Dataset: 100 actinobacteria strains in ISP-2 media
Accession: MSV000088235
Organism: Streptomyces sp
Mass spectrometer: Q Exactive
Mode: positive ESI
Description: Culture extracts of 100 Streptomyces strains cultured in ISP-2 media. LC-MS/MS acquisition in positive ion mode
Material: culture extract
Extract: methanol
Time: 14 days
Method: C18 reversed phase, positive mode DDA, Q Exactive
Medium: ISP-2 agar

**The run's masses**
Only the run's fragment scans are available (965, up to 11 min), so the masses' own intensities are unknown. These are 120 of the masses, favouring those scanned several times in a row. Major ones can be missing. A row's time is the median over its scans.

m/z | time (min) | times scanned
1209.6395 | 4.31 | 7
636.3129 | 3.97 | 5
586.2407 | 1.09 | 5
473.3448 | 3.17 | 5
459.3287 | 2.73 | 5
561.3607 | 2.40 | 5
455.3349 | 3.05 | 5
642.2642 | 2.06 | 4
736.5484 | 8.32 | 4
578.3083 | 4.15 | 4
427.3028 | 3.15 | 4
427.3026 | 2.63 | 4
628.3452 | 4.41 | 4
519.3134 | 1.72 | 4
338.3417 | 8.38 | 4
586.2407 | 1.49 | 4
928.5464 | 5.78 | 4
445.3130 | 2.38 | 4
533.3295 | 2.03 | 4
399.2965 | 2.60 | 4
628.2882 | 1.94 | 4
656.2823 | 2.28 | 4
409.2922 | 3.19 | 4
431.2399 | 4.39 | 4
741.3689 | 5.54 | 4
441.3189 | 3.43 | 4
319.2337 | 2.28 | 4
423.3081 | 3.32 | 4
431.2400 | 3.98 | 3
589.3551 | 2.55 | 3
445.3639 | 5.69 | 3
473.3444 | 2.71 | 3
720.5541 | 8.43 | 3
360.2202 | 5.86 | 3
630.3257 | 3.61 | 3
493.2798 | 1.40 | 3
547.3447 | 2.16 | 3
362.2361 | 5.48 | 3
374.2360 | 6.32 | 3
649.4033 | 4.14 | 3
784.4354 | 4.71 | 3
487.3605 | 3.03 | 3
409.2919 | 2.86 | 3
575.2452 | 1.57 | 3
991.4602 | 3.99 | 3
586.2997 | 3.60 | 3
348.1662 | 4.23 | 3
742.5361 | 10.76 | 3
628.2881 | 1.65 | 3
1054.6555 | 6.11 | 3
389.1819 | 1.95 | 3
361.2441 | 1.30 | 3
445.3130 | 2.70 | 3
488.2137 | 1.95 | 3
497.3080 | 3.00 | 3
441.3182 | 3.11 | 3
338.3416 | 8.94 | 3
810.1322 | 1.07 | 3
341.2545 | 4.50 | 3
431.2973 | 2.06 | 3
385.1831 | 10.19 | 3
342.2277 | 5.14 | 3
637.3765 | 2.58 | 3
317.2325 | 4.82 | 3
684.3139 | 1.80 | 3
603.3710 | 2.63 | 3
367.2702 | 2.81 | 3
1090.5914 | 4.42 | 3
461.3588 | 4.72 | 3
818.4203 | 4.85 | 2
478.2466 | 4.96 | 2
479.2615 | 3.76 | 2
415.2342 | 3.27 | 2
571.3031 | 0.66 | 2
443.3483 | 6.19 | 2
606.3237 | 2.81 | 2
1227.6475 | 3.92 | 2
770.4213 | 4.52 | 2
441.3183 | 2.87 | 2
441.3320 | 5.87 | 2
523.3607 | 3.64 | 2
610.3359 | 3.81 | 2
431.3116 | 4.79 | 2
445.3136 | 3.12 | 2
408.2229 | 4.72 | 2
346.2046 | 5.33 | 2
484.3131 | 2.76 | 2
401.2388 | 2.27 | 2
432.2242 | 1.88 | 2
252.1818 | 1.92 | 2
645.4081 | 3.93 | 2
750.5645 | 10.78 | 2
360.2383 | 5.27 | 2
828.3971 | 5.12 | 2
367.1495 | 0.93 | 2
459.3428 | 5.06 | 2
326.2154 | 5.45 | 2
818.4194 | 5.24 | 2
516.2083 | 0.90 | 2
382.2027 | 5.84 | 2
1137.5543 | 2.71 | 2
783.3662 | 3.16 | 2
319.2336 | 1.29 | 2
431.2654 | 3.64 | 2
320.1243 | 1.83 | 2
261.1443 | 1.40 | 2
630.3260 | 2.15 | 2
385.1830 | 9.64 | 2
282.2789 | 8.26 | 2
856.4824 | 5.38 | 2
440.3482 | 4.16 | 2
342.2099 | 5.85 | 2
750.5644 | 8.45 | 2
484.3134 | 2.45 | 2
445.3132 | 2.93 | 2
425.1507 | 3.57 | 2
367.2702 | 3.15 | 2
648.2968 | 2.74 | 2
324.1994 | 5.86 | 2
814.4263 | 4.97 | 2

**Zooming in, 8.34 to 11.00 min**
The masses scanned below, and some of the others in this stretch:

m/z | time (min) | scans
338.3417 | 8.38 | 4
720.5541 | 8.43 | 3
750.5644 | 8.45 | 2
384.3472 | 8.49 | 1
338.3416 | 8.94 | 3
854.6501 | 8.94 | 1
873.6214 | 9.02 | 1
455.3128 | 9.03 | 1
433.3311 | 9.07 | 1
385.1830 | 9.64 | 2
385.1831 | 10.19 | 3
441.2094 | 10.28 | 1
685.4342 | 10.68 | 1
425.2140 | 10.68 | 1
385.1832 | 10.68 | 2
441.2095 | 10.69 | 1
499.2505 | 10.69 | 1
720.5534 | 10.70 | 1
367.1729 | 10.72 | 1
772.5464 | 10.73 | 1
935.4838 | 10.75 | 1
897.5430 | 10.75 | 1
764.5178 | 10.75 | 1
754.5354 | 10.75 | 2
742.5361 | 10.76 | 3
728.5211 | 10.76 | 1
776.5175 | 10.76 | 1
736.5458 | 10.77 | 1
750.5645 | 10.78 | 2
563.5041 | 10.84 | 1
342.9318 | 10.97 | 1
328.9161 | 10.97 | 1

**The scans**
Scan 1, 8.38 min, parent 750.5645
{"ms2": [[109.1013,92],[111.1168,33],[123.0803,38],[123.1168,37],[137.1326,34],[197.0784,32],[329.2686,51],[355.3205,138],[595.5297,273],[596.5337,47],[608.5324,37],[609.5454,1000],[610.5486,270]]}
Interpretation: Tentative composition C40H81NO9P+. Class: Glycerophospholipids.

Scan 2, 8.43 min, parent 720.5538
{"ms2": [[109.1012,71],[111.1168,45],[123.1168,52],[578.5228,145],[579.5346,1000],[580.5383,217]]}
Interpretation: Fragments are those of a phosphatidylethanolamine. Mass fits PE 34:0, C39H78NO8P, as [M+H]+.

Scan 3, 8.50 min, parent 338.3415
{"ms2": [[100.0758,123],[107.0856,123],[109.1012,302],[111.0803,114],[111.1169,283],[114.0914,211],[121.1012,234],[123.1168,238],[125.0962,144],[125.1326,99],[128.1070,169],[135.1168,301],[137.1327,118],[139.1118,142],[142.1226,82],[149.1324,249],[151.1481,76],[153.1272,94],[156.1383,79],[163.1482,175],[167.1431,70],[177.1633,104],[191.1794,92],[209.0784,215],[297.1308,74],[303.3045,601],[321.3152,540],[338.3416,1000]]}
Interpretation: Level 3: C22H43NO | [M+H]+ | FA 22:1 amide or isomer. (fatty acid amide)

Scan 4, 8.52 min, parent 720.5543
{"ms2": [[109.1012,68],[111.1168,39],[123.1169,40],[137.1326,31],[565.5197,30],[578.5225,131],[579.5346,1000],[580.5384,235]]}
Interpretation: Lipid: PE 34:0 (C39H78NO8P, [M+H]+).

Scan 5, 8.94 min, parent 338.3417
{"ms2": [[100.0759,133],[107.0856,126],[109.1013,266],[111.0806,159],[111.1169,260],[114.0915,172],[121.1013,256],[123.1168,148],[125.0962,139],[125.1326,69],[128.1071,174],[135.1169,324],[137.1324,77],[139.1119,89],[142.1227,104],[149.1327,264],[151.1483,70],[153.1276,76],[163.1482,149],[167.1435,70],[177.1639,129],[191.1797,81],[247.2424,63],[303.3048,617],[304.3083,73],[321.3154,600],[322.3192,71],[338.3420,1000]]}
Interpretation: Ion C22H44NO+, likely [M+H]+ of C22H43NO; structure open. Class: Fatty Acyls.

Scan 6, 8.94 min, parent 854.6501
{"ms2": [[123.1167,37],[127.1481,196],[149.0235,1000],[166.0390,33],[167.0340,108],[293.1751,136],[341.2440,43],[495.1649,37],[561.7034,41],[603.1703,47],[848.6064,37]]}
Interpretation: Tentative composition C52H88NO8+. Class: Benzene and substituted derivatives. This ion alone may not settle the call.

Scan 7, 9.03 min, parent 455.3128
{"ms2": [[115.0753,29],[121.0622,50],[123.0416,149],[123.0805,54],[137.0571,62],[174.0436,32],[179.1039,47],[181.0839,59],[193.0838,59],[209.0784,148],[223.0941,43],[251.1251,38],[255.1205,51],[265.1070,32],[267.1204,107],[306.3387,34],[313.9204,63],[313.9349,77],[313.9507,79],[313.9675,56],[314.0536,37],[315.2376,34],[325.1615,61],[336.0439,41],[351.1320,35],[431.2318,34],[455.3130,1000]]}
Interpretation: Tentative composition C27H44NaO4+.

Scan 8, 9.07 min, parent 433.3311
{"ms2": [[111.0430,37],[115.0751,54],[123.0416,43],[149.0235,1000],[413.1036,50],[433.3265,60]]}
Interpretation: Ion C27H45O4+, likely [M+H]+ of C27H44O4; structure open. Class: Benzene and substituted derivatives.
Possible structures for C27H44O4 [M+H]+ (probability):
16% 2-O-decyl 1-O-nonyl benzene-1,2-dicarboxylate, CCCCCCCCCCOC(=O)c1ccccc1C(=O)OCCCCCCCCC
6% CCCCCCCCCCCCCCOC(=O)c1ccccc1C(=O)OCCC(C)C
6% CCCCCCCCCCCCCOC(=O)c1ccccc1C(=O)OC(CC)C(C)C
5% CCCOC(=O)c1ccccc1C(=O)OCCCCCCCCCCCCCC(C)C
4% 1-O-dodecyl 2-O-heptan-2-yl benzene-1,2-dicarboxylate, CCCCCCCCCCCCOC(=O)c1ccccc1C(=O)OC(C)CCCCC
63% something else

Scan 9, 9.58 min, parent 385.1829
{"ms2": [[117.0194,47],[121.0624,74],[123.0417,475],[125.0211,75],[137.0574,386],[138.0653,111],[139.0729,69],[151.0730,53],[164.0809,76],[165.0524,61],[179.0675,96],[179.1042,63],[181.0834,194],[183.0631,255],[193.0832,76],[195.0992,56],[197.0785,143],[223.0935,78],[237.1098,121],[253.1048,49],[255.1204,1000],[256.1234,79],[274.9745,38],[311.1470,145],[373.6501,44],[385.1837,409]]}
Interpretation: Tentative composition C17H30NaO8+.

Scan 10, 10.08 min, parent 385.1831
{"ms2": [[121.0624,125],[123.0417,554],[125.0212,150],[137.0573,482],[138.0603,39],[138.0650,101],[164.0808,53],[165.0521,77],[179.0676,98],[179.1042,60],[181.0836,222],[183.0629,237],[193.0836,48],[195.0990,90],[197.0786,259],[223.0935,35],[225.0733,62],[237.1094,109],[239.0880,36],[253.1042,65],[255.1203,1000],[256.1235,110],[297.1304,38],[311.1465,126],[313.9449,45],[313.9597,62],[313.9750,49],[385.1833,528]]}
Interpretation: Tentative composition C17H30NaO8+.

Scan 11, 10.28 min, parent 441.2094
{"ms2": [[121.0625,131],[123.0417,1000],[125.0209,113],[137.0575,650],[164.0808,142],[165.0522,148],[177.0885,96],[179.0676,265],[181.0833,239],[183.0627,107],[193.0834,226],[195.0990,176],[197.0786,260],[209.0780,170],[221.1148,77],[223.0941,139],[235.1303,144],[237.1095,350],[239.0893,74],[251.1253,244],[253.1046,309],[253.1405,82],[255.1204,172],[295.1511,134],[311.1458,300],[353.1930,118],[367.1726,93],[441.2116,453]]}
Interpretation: Ion C20H34NaO9+, likely [M+Na]+ of C20H34O9; structure open.

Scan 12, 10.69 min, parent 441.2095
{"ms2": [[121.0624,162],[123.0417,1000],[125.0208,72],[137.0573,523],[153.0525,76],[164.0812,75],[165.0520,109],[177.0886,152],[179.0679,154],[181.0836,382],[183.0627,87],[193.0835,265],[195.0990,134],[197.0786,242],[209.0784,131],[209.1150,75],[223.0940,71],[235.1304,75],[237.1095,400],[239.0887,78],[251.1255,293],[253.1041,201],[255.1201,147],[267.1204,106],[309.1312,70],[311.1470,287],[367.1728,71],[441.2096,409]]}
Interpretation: Ion C20H34NaO9+, likely [M+Na]+ of C20H34O9; structure open.

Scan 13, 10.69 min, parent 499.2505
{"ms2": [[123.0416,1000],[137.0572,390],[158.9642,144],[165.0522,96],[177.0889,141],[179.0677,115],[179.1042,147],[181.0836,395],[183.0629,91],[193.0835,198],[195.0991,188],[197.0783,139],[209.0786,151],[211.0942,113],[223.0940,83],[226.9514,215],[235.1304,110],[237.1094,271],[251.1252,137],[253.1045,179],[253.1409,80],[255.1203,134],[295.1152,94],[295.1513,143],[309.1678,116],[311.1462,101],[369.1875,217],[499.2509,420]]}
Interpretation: Tentative composition C23H40NaO10+. This scan alone may not settle the call.

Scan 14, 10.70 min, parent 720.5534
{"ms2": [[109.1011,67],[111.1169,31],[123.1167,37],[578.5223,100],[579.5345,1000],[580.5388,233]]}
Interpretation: PE 34:0, C39H78NO8P, [M+H]+; phosphatidylethanolamine by its class-specific fragments.

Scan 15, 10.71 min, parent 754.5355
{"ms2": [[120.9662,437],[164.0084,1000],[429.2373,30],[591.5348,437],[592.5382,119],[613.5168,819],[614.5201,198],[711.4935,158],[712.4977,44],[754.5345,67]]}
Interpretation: Ion C40H78NNaO8P+, likely [M+Na]+ of C40H78NO8P; structure open. Class: Glycerophospholipids.

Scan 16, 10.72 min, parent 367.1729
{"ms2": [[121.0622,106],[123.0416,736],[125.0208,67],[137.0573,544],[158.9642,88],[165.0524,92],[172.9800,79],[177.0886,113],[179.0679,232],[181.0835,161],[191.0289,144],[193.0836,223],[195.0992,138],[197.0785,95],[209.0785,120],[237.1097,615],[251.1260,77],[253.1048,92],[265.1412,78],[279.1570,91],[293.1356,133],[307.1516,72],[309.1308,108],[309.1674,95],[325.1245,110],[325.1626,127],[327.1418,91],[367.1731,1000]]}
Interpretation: Ion C17H28NaO7+, likely [M+Na]+ of C17H28O7; structure open.

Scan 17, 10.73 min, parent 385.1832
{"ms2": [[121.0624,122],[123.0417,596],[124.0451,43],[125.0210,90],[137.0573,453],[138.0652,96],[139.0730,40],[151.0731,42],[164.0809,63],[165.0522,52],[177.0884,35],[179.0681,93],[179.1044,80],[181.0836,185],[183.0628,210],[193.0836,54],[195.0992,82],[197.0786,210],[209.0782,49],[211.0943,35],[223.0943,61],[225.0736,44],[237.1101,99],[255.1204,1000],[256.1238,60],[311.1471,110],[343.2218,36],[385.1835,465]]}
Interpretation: Tentative composition C17H30NaO8+.

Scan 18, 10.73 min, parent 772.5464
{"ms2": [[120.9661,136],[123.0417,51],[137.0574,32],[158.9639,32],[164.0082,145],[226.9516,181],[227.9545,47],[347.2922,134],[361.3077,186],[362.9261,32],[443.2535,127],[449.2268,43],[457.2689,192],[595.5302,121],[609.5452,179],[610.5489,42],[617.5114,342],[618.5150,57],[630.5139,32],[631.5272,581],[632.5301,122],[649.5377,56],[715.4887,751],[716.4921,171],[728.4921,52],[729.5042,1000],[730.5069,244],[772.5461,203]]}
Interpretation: A weak lead: PE 35:0;O, C40H80NO9P, [M+Na]+. This ion alone may not settle the call.

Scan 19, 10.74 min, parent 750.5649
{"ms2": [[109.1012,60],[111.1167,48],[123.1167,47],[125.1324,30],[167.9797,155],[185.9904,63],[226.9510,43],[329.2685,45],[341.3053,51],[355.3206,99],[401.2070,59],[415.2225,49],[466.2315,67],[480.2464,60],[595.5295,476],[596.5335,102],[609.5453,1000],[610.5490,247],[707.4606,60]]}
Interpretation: Elutes with scan 18, and the two masses fit one molecule, C40H80NO9P, as [M+Na]+ there and [M+H]+ here. The ion is then C40H81NO9P+.

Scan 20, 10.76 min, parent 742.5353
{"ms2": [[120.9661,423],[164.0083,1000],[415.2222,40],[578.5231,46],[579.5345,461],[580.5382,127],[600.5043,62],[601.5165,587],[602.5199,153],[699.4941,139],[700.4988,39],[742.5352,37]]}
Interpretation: Appears at about the same time as scan 14, and the two masses fit one molecule, C39H78NO8P, as [M+H]+ there and [M+Na]+ here. A weak lead: PE 34:0, C39H78NO8P, [M+Na]+.

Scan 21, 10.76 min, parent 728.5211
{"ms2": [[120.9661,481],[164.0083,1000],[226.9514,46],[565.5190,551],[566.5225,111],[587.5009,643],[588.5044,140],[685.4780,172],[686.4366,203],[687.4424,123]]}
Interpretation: A weak lead: PE 33:0, C38H76NO8P, [M+Na]+.

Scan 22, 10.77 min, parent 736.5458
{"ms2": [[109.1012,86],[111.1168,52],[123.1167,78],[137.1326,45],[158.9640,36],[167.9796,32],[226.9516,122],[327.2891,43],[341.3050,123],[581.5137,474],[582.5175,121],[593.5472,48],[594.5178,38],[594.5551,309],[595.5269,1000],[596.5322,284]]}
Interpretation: The ion is C39H79NO9P+. Class: Glycerophospholipids.

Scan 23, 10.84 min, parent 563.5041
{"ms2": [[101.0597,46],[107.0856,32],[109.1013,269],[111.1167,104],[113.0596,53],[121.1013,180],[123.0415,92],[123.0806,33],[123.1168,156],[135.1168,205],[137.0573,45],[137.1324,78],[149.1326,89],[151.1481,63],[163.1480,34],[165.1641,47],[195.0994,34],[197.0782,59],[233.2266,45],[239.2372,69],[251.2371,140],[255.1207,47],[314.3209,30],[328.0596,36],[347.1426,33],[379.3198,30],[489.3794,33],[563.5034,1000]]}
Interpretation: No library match. Formula candidates: C36H67O4+ 0.51. Fragments with one fitting formula: 135.1168 C10H15+, 123.1168 C9H15+, 121.1013 C9H13+, 111.1167 C8H15+, 109.1013 C8H13+.

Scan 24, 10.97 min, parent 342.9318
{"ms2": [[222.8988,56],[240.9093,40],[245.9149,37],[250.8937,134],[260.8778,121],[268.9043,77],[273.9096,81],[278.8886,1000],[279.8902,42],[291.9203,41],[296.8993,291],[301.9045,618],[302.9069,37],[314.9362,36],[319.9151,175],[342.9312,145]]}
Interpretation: Likely inorganic or metal-containing ion.

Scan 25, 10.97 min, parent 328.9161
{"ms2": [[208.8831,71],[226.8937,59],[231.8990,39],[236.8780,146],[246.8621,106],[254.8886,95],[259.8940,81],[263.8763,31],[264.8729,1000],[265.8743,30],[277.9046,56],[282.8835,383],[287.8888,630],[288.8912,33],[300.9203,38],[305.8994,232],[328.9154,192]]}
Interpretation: Likely inorganic or metal-containing ion.

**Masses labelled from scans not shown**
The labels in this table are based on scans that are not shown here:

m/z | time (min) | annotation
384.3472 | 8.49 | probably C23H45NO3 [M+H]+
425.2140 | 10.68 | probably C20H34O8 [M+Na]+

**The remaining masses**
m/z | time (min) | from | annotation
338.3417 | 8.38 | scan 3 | tentatively FA 22:1 amide or an isomer, C22H43NO [M+H]+, usually a lab contaminant
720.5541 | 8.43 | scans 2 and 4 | PE 34:0, C39H78NO8P [M+H]+
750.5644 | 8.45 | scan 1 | tentatively C40H81NO9P+
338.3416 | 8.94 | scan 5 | probably C22H43NO [M+H]+
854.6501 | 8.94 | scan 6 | tentatively C52H88NO8+
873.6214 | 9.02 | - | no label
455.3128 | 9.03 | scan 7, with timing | probably [M+Na]+ of the molecule that gives 433.3311 (C27H44O4)
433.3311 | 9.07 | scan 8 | probably C27H44O4 [M+H]+
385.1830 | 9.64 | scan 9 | tentatively C17H30NaO8+
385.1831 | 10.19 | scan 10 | tentatively C17H30NaO8+
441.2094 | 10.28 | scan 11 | probably C20H34O9 [M+Na]+
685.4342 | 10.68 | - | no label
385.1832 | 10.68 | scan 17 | tentatively C17H30NaO8+
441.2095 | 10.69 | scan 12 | probably C20H34O9 [M+Na]+
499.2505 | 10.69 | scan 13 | tentatively C23H40NaO10+
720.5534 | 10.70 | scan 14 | PE 34:0, C39H78NO8P [M+H]+
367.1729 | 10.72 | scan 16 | probably C17H28O7 [M+Na]+
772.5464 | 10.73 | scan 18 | tentatively PE 35:0;O, C40H80NO9P [M+Na]+
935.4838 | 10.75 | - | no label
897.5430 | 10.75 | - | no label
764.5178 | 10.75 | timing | probably [M+2Na-H]+ of the molecule that gives 720.5534 (PE 34:0)
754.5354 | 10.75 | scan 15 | probably C40H78NO8P [M+Na]+
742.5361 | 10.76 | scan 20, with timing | probably [M+Na]+ of the molecule that gives 720.5534 (PE 34:0)
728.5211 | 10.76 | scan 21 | tentatively PE 33:0, C38H76NO8P [M+Na]+
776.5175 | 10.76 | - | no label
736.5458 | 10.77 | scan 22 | C39H79NO9P+
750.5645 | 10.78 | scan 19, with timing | probably [M+H]+ of the molecule that gives 772.5464 (tentatively PE 35:0;O)
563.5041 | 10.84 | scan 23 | no label
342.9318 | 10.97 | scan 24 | probably an inorganic or metal-containing ion
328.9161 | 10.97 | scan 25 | probably an inorganic or metal-containing ion

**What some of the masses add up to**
- At 9.07 min, 2 masses probably come from one molecule, C27H44O4: 433.3311 [M+H]+ and 455.3128 [M+Na]+.
- At 10.70 min, 3 masses probably come from one molecule, PE 34:0 (C39H78NO8P): 720.5534 [M+H]+, 742.5361 [M+Na]+ and 764.5178 [M+2Na-H]+.
- At 10.73 min, 2 masses probably come from one molecule, tentatively PE 35:0;O (C40H80NO9P): 772.5464 [M+Na]+ and 750.5645 [M+H]+.